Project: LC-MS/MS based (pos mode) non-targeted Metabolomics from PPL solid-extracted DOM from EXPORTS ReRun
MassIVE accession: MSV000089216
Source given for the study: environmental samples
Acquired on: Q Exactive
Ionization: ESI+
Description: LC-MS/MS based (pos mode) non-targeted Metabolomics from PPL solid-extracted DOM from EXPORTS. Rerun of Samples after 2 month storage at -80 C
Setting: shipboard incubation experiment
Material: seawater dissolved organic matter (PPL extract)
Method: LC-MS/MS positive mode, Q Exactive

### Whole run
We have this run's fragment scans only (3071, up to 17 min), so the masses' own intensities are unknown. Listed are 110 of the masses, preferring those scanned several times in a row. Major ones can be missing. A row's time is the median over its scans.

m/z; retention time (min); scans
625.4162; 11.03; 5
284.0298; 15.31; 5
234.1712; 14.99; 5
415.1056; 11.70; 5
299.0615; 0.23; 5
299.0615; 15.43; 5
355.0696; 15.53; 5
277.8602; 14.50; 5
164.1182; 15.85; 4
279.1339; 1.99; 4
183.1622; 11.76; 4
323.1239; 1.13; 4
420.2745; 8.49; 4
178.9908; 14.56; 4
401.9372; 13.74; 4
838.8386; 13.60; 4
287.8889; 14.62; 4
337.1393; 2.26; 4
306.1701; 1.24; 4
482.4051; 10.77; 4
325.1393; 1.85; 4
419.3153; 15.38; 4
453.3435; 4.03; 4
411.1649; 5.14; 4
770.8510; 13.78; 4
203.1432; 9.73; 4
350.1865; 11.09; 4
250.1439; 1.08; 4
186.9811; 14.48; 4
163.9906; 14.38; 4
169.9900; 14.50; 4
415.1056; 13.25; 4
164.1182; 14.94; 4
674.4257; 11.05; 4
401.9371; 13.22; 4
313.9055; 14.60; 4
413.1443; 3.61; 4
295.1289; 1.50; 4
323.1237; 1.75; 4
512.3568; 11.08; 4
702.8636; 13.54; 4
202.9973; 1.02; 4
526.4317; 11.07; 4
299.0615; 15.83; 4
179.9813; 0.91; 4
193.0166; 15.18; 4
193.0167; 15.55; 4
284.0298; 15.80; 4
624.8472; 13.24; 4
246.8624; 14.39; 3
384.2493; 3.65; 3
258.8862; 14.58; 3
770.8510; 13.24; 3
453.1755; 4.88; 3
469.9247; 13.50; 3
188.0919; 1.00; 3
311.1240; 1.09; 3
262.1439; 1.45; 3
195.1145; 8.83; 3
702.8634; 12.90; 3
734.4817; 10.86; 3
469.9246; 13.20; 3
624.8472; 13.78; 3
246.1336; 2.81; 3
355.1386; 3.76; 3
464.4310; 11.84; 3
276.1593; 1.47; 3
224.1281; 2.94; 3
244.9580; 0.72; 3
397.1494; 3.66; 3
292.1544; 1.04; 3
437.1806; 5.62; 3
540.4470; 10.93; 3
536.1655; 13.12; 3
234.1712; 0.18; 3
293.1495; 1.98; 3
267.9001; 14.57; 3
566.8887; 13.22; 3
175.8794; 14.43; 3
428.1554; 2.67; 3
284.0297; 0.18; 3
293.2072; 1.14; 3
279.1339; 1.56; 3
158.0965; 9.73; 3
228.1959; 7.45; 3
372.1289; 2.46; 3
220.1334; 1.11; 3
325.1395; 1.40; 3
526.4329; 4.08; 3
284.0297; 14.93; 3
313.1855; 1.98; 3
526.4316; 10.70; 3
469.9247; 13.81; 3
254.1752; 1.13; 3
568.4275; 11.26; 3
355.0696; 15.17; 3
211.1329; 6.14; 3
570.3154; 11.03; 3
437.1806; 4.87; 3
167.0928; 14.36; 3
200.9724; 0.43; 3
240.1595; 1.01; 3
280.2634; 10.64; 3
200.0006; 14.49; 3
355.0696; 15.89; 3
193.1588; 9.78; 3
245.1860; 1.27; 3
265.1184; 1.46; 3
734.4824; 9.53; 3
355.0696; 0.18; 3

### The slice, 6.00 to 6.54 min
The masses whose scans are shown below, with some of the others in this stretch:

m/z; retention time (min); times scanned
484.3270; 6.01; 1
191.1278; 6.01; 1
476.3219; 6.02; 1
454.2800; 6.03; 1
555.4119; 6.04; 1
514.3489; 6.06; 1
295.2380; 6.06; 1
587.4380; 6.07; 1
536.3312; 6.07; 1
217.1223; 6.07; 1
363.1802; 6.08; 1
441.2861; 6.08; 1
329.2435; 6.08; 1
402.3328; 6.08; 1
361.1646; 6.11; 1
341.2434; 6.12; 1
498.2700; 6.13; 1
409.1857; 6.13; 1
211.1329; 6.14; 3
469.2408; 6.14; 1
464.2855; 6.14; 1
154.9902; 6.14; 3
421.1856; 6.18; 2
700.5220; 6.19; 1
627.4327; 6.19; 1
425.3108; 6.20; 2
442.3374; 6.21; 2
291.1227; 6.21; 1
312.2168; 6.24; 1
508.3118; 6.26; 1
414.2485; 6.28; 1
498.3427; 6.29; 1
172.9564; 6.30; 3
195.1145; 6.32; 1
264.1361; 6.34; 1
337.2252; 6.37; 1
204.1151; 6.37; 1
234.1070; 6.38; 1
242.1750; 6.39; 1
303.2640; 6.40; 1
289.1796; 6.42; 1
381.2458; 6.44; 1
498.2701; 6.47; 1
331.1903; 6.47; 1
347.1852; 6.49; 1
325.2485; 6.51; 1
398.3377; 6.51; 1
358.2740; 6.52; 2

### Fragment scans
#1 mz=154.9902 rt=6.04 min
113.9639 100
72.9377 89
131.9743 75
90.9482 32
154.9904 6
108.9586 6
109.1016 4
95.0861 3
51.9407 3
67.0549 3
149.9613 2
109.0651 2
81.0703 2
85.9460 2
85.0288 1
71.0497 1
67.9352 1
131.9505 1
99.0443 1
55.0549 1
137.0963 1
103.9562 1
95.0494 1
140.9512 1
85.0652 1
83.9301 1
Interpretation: Reads as inorganic or metal-containing ion. Confidence 0.80.

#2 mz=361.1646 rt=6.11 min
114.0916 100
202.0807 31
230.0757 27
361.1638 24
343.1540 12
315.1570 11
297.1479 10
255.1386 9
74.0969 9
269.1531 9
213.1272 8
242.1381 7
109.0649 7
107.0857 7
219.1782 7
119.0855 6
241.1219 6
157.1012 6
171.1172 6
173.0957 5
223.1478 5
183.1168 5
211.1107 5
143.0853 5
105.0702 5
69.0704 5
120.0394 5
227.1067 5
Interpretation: Ion C20H25O6+, likely [M+H]+ of C20H24O6; structure open. Much of the strong signal is not assigned to this ion.

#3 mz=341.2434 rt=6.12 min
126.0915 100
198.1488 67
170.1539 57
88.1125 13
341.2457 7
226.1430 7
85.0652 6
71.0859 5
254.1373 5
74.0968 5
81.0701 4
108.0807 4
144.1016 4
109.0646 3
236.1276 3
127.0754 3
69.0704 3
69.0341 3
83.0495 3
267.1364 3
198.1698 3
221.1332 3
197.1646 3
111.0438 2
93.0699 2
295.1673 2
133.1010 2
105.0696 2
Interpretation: Ion C18H33N2O4+, likely [M+H]+ of C18H32N2O4; structure open. Confidence 0.85.
Peak formulas, by exact mass: 71.0859 = C5H11+ | 74.0968 = C4H12N+ | 81.0701 = C6H9+ | 85.0652 = C5H9O+ | 88.1125 = C5H14N+ | 108.0807 = C7H10N+ | 126.0915 = C7H12NO+ | 170.1539 = C10H20NO+ | 198.1488 = C11H20NO2+ | 341.2457 = precursor

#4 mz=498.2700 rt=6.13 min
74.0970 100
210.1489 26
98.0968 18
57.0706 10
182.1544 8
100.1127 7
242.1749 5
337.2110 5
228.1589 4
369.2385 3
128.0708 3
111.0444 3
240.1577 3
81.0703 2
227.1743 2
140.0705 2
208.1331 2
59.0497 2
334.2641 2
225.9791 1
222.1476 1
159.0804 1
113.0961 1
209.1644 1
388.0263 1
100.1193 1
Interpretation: By mass alone: 100.1127 C6H14N+, 98.0968 C6H12N+, 74.0970 C4H12N+.

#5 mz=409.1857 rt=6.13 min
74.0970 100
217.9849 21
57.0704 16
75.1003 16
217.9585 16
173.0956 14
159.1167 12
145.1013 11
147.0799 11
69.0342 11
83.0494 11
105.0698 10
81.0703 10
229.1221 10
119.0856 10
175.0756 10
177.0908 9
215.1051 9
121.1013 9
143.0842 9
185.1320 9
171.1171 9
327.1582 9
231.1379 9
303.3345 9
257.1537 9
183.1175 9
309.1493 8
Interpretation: Tentative composition C21H29O8+. Confidence 0.81.
Peak formulas, by exact mass: 57.0704 = C4H9+ | 69.0342 = C4H5O+ | 81.0703 = C6H9+ | 83.0494 = C5H7O+ | 105.0698 = C8H9+ | 119.0856 = C9H11+ | 121.1013 = C9H13+ | 145.1013 = C11H13+ | 147.0799 = C10H11O+ | 159.1167 = C12H15+ | 171.1171 = C13H15+ | 173.0956 = C12H13O+ | 175.0756 = C11H11O2+ | 177.0908 = C11H13O2+ | 183.1175 = C14H15+ | 185.1320 = C14H17+ | 229.1221 = C15H17O2+ | 231.1379 = C15H19O2+ | 257.1537 = C17H21O2+ | 309.1493 = C20H21O3+

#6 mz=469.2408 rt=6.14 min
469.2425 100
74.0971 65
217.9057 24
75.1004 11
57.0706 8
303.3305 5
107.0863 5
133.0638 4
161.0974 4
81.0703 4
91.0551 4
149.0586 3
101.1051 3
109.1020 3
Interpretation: Tentative composition C22H38NaO9+. This ion alone may not settle the call.

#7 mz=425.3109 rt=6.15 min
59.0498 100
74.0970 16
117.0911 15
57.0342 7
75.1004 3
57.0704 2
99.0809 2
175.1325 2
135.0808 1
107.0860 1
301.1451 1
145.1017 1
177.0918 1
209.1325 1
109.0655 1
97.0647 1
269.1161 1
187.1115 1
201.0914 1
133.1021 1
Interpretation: Tentatively CC(O)COCC(C)OCC(C)OCC(C)OCC(C)OCC(C)OCC(C)O or a related isomer (C21H44O8, [M+H]+). Confidence 0.52.
Peak formulas, by exact mass: 57.0342 = C3H5O+ | 59.0498 = C3H7O+ | 117.0911 = C6H13O2+

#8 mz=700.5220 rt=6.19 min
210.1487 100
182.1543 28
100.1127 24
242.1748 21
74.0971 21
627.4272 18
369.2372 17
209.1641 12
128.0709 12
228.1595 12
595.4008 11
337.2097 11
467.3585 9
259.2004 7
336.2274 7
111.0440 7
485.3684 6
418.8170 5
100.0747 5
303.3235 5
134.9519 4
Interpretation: Tentative composition C36H70N5O8+. A better scan would help confirm this. Confidence 0.74.
Peak formulas, by exact mass: 74.0971 = C4H12N+ | 100.1127 = C6H14N+ | 111.0440 = C6H7O2+ | 128.0709 = C6H10NO2+ | 182.1543 = C11H20NO+ | 209.1641 = C10H19N5+• | 210.1487 = C12H20NO2+ | 228.1595 = C12H22NO3+ | 337.2097 = C13H29N4O6+ | 467.3585 = C24H51O8+

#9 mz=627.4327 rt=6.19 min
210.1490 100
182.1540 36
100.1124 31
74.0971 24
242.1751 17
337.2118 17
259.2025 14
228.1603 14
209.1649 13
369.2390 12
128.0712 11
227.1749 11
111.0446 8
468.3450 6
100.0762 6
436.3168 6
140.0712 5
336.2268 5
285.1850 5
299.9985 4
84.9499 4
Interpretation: Ion C32H59N4O8+, likely [M+H]+ of C32H58N4O8; structure open. Confidence 0.97.
Peak formulas, by exact mass: 74.0971 = C4H12N+ | 100.0762 = C5H10NO+ | 100.1124 = C6H14N+ | 111.0446 = C6H7O2+ | 128.0712 = C6H10NO2+ | 140.0712 = C7H10NO2+ | 182.1540 = C11H20NO+ | 209.1649 = C12H21N2O+ | 210.1490 = C12H20NO2+ | 228.1603 = C12H22NO3+ | 242.1751 = C13H24NO3+ | 259.2025 = C13H27N2O3+ | 285.1850 = C19H25O2+ | 369.2390 = C19H33N2O5+ | 436.3168 = C24H42N3O4+ | 468.3450 = C25H46N3O5+

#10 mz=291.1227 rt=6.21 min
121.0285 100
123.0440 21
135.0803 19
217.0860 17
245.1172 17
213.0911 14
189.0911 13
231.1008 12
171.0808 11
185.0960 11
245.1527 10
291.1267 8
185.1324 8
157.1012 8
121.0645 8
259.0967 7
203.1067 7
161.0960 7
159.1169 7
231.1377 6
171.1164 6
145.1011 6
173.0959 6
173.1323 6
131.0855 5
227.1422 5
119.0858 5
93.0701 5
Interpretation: Ion C16H19O5+, likely [M+H]+ of C16H18O5; structure open. Confidence 0.84.
Peak formulas, by exact mass: 93.0701 = C7H9+ | 119.0858 = C9H11+ | 121.0285 = C7H5O2+ | 121.0645 = C8H9O+ | 123.0440 = C7H7O2+ | 131.0855 = C10H11+ | 135.0803 = C9H11O+ | 145.1011 = C11H13+ | 157.1012 = C12H13+ | 159.1169 = C12H15+ | 161.0960 = C11H13O+ | 171.0808 = C12H11O+ | 171.1164 = C13H15+ | 173.0959 = C12H13O+ | 173.1323 = C13H17+ | 185.0960 = C13H13O+ | 185.1324 = C14H17+ | 189.0911 = C12H13O2+ | 203.1067 = C13H15O2+ loss of C3H4O3 | 213.0911 = C14H13O2+ loss of C2H6O3 | 217.0860 = C13H13O3+ loss of C3H6O2 | 245.1172 = C15H17O3+ loss of CH2O2 | 259.0967 = C15H15O4+ loss of CH4O | 291.1267 = precursor

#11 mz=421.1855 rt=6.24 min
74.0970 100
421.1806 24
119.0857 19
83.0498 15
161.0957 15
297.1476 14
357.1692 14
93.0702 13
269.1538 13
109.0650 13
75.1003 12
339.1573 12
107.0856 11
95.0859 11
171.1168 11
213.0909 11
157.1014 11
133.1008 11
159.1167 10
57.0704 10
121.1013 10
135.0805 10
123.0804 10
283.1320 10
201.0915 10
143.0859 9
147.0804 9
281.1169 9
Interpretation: Tentative composition C22H29O8+. Confidence 0.81.
Peak formulas, by exact mass: 57.0704 = C4H9+ | 83.0498 = C5H7O+ | 93.0702 = C7H9+ | 95.0859 = C7H11+ | 107.0856 = C8H11+ | 109.0650 = C7H9O+ | 119.0857 = C9H11+ | 121.1013 = C9H13+ | 123.0804 = C8H11O+ | 133.1008 = C10H13+ | 135.0805 = C9H11O+ | 143.0859 = C11H11+ | 147.0804 = C10H11O+ | 157.1014 = C12H13+ | 159.1167 = C12H15+ | 161.0957 = C11H13O+ | 171.1168 = C13H15+ | 201.0915 = C13H13O2+ | 213.0909 = C14H13O2+ | 269.1538 = C18H21O2+

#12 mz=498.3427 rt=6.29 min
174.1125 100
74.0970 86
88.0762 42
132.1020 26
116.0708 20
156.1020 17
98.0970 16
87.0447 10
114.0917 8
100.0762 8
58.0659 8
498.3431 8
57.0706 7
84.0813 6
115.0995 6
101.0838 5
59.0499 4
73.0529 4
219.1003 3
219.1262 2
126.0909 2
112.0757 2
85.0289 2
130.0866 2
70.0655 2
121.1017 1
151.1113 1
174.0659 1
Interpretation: Ranked ion formulas (unconfirmed): C27H48NO7+, score 0.77. Assuming C27H48NO7+: peaks explained: 174.1125 C8H16NO3+, 156.1020 C8H14NO2+, 132.1020 C6H14NO2+, 116.0708 C5H10NO2+, 114.0917 C6H12NO+, 100.0762 C5H10NO+, 98.0970 C6H12N+, 88.0762 C4H10NO+, 87.0447 C4H7O2+, 84.0813 C5H10N+, 74.0970 C4H12N+, 58.0659 C3H8N+, 57.0706 C4H9+.

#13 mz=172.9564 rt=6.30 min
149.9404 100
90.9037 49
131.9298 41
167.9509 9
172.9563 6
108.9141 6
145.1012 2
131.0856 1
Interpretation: Reads as inorganic or metal-containing ion. Confidence 0.80.

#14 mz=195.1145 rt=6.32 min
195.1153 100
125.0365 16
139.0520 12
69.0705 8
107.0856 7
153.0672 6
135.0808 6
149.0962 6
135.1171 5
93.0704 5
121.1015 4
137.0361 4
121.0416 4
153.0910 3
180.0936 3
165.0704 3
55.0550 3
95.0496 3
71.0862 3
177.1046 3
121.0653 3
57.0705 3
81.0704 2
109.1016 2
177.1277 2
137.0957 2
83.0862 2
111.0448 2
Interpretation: Ion C8H20O3P+, likely [M+H]+ of C8H19O3P; structure open. Confidence 0.95.
Peak formulas, by exact mass: 55.0550 = C4H7+ | 57.0705 = C4H9+ | 69.0705 = C5H9+ | 71.0862 = C5H11+ | 81.0704 = C6H9+ | 83.0862 = C6H11+ | 93.0704 = C7H9+ | 107.0856 = C8H11+ | 109.1016 = C8H13+ | 125.0365 = C3H10O3P+ loss of C5H10 | 137.0361 = C4H10O3P+ loss of C4H10 | 139.0520 = C4H12O3P+ loss of C4H8 | 153.0672 = C5H14O3P+ loss of C3H6 | 195.1153 = precursor
Structure candidates for C8H19O3P [M+H]+, most likely first: Octylphosphonic acid, CCCCCCCCP(=O)(O)O (0.27) | other (0.73)

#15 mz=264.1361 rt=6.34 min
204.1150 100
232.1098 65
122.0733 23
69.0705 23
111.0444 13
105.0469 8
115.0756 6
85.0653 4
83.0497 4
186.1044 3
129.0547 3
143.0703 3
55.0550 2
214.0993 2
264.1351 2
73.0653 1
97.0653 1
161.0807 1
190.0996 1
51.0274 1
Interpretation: Tentative composition C12H23ClNO3+. Confidence 0.60.
Peak formulas, by exact mass: 69.0705 = C5H9+ | 85.0653 = C5H9O+ | 105.0469 = C5H10Cl+ | 111.0444 = C6H7O2+ | 115.0756 = C6H11O2+ | 122.0733 = C5H13ClN+ | 204.1150 = C10H19ClNO+ loss of C2H4O2 | 232.1098 = C11H19ClNO2+ loss of CH4O | 264.1351 = precursor

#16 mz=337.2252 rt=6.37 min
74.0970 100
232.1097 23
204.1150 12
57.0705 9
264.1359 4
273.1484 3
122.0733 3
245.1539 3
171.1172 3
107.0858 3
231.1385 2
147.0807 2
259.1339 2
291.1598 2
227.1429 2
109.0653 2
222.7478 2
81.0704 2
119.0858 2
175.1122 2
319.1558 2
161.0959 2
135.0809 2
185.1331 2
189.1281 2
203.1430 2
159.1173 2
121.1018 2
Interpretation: By mass alone: 74.0970 C4H12N+, 57.0705 C4H9+.

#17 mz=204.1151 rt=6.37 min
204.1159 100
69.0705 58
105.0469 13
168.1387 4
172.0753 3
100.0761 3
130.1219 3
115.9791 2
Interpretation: Tentative composition C10H19ClNO+. Confidence 0.81.
Peak formulas, by exact mass: 69.0705 = C5H9+ | 100.0761 = C5H10NO+ | 105.0469 = C5H10Cl+ loss of C5H9NO | 168.1387 = C10H18NO+ loss of HCl | 204.1159 = precursor

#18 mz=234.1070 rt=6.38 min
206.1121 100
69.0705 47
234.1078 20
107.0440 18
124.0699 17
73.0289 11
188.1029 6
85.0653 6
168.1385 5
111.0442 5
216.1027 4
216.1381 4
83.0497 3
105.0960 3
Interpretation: Tentative composition C11H19ClNO2+. The selected precursor is its M+2 isotope peak.

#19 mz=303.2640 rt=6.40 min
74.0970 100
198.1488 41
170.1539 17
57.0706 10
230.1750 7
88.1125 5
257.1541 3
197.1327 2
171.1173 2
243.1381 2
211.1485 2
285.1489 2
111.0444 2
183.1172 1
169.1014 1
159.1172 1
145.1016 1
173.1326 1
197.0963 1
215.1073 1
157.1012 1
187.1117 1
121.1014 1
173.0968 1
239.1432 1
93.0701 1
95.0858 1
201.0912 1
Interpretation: Tentative composition C16H35N2O3+. This ion alone may not settle the call. Confidence 0.86.
Peak formulas, by exact mass: 57.0706 = C4H9+ | 74.0970 = C4H12N+ | 88.1125 = C5H14N+ | 170.1539 = C10H20NO+ | 230.1750 = C12H24NO3+ loss of C4H11N

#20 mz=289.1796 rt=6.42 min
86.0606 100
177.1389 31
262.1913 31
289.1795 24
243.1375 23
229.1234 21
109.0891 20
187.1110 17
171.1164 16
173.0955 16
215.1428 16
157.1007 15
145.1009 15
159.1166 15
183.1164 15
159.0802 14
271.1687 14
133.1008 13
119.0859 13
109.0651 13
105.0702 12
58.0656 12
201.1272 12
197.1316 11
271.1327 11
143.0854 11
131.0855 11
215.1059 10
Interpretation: Mass differences fit H2O to 271.1687, C2H6O to 243.1375. By mass alone: 143.0854 C11H11+, 131.0855 C10H11+, 119.0859 C9H11+, 109.0651 C7H9O+, 105.0702 C8H9+, 86.0606 C4H8NO+, 58.0656 C3H8N+.

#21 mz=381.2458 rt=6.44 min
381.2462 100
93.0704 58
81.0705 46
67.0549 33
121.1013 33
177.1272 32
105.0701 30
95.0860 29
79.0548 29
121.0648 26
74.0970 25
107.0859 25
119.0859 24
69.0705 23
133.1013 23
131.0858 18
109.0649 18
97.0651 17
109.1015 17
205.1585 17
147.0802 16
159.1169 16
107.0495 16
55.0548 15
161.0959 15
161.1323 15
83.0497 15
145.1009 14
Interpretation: By mass alone: 159.1169 C12H15+, 133.1013 C10H13+, 131.0858 C10H11+, 121.1013 C9H13+, 121.0648 C8H9O+, 119.0859 C9H11+, 109.1015 C8H13+, 109.0649 C7H9O+, 107.0859 C8H11+, 107.0495 C7H7O+, 105.0701 C8H9+, 97.0651 C6H9O+, 95.0860 C7H11+, 93.0704 C7H9+, 83.0497 C5H7O+, 81.0705 C6H9+, 79.0548 C6H7+, 74.0970 C4H12N+, 69.0705 C5H9+, 55.0548 C4H7+.

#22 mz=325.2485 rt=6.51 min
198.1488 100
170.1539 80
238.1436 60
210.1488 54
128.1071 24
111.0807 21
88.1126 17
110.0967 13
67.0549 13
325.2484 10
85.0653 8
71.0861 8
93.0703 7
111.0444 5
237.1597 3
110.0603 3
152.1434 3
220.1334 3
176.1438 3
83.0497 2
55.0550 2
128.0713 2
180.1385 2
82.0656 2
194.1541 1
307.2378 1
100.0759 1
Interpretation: Ion formula C18H33N2O3+; adduct and structure open. Confidence 0.96.
Peak formulas, by exact mass: 67.0549 = C5H7+ | 71.0861 = C5H11+ | 85.0653 = C5H9O+ | 88.1126 = C5H14N+ | 93.0703 = C7H9+ | 110.0967 = C7H12N+ | 111.0444 = C6H7O2+ | 111.0807 = C7H11O+ | 128.1071 = C7H14NO+ | 170.1539 = C10H20NO+ | 198.1488 = C11H20NO2+ | 210.1488 = C12H20NO2+ | 238.1436 = C13H20NO3+ loss of C5H13N | 325.2484 = precursor

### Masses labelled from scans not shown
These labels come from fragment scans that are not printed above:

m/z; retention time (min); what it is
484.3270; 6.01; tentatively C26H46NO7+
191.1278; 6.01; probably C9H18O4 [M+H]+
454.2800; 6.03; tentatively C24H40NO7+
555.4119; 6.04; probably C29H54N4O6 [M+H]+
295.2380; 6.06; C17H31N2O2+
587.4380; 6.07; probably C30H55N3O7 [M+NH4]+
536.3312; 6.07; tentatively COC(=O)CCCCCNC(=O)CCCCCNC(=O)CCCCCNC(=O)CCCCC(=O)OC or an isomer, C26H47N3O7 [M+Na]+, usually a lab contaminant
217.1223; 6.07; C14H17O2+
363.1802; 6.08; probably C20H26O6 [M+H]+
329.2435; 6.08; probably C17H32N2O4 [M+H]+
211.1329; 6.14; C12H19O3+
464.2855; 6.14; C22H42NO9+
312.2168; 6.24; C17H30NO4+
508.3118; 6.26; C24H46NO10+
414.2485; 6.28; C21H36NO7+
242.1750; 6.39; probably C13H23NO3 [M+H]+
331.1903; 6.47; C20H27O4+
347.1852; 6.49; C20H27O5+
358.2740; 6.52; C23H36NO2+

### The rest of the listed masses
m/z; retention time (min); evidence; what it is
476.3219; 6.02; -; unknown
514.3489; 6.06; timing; probably [M+H]+ of the molecule that gives 536.3312 (C26H47N3O7), usually a lab contaminant
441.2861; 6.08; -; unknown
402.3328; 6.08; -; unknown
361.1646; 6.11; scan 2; probably C20H24O6 [M+H]+ (the spectrum may be mixed)
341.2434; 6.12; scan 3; probably C18H32N2O4 [M+H]+
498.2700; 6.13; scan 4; unknown
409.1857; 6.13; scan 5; tentatively C21H29O8+
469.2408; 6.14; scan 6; tentatively C22H38NaO9+
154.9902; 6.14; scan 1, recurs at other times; probably an inorganic or metal-containing ion (perhaps background, or a peak's tail)
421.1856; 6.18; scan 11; tentatively C22H29O8+
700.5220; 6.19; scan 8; tentatively C36H70N5O8+
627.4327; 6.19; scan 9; probably C32H58N4O8 [M+H]+
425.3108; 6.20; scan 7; tentatively CC(O)COCC(C)OCC(C)OCC(C)OCC(C)OCC(C)OCC(C)O or an isomer, C21H44O8 [M+H]+, usually a lab contaminant
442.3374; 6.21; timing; probably [M+NH4]+ of the molecule that gives 425.3108 (tentatively CC(O)COCC(C)OCC(C)OCC(C)OCC(C)OCC(C)OCC(C)O or an isomer), usually a lab contaminant
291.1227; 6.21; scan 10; probably C16H18O5 [M+H]+
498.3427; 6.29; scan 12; unknown
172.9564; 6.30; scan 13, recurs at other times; probably an inorganic or metal-containing ion (perhaps background, or a peak's tail)
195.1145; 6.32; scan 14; probably C8H19O3P [M+H]+
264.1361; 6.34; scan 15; tentatively C12H23ClNO3+
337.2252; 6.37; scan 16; unknown
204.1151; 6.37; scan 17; tentatively C10H19ClNO+
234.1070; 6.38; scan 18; perhaps an isotope peak of C11H19ClNO2+
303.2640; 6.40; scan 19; tentatively C16H35N2O3+
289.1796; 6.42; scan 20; unknown
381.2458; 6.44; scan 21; unknown
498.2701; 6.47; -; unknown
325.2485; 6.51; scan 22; C18H33N2O3+
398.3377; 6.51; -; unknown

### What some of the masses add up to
- At 6.07 min, 2 masses probably come from one molecule, tentatively COC(=O)CCCCCNC(=O)CCCCCNC(=O)CCCCCNC(=O)CCCCC(=O)OC or an isomer (C26H47N3O7), usually a lab contaminant: 536.3312 [M+Na]+ and 514.3489 [M+H]+.
- At 6.20 min, 2 masses probably come from one molecule, tentatively CC(O)COCC(C)OCC(C)OCC(C)OCC(C)OCC(C)OCC(C)O or an isomer (C21H44O8), usually a lab contaminant: 425.3108 [M+H]+ and 442.3374 [M+NH4]+.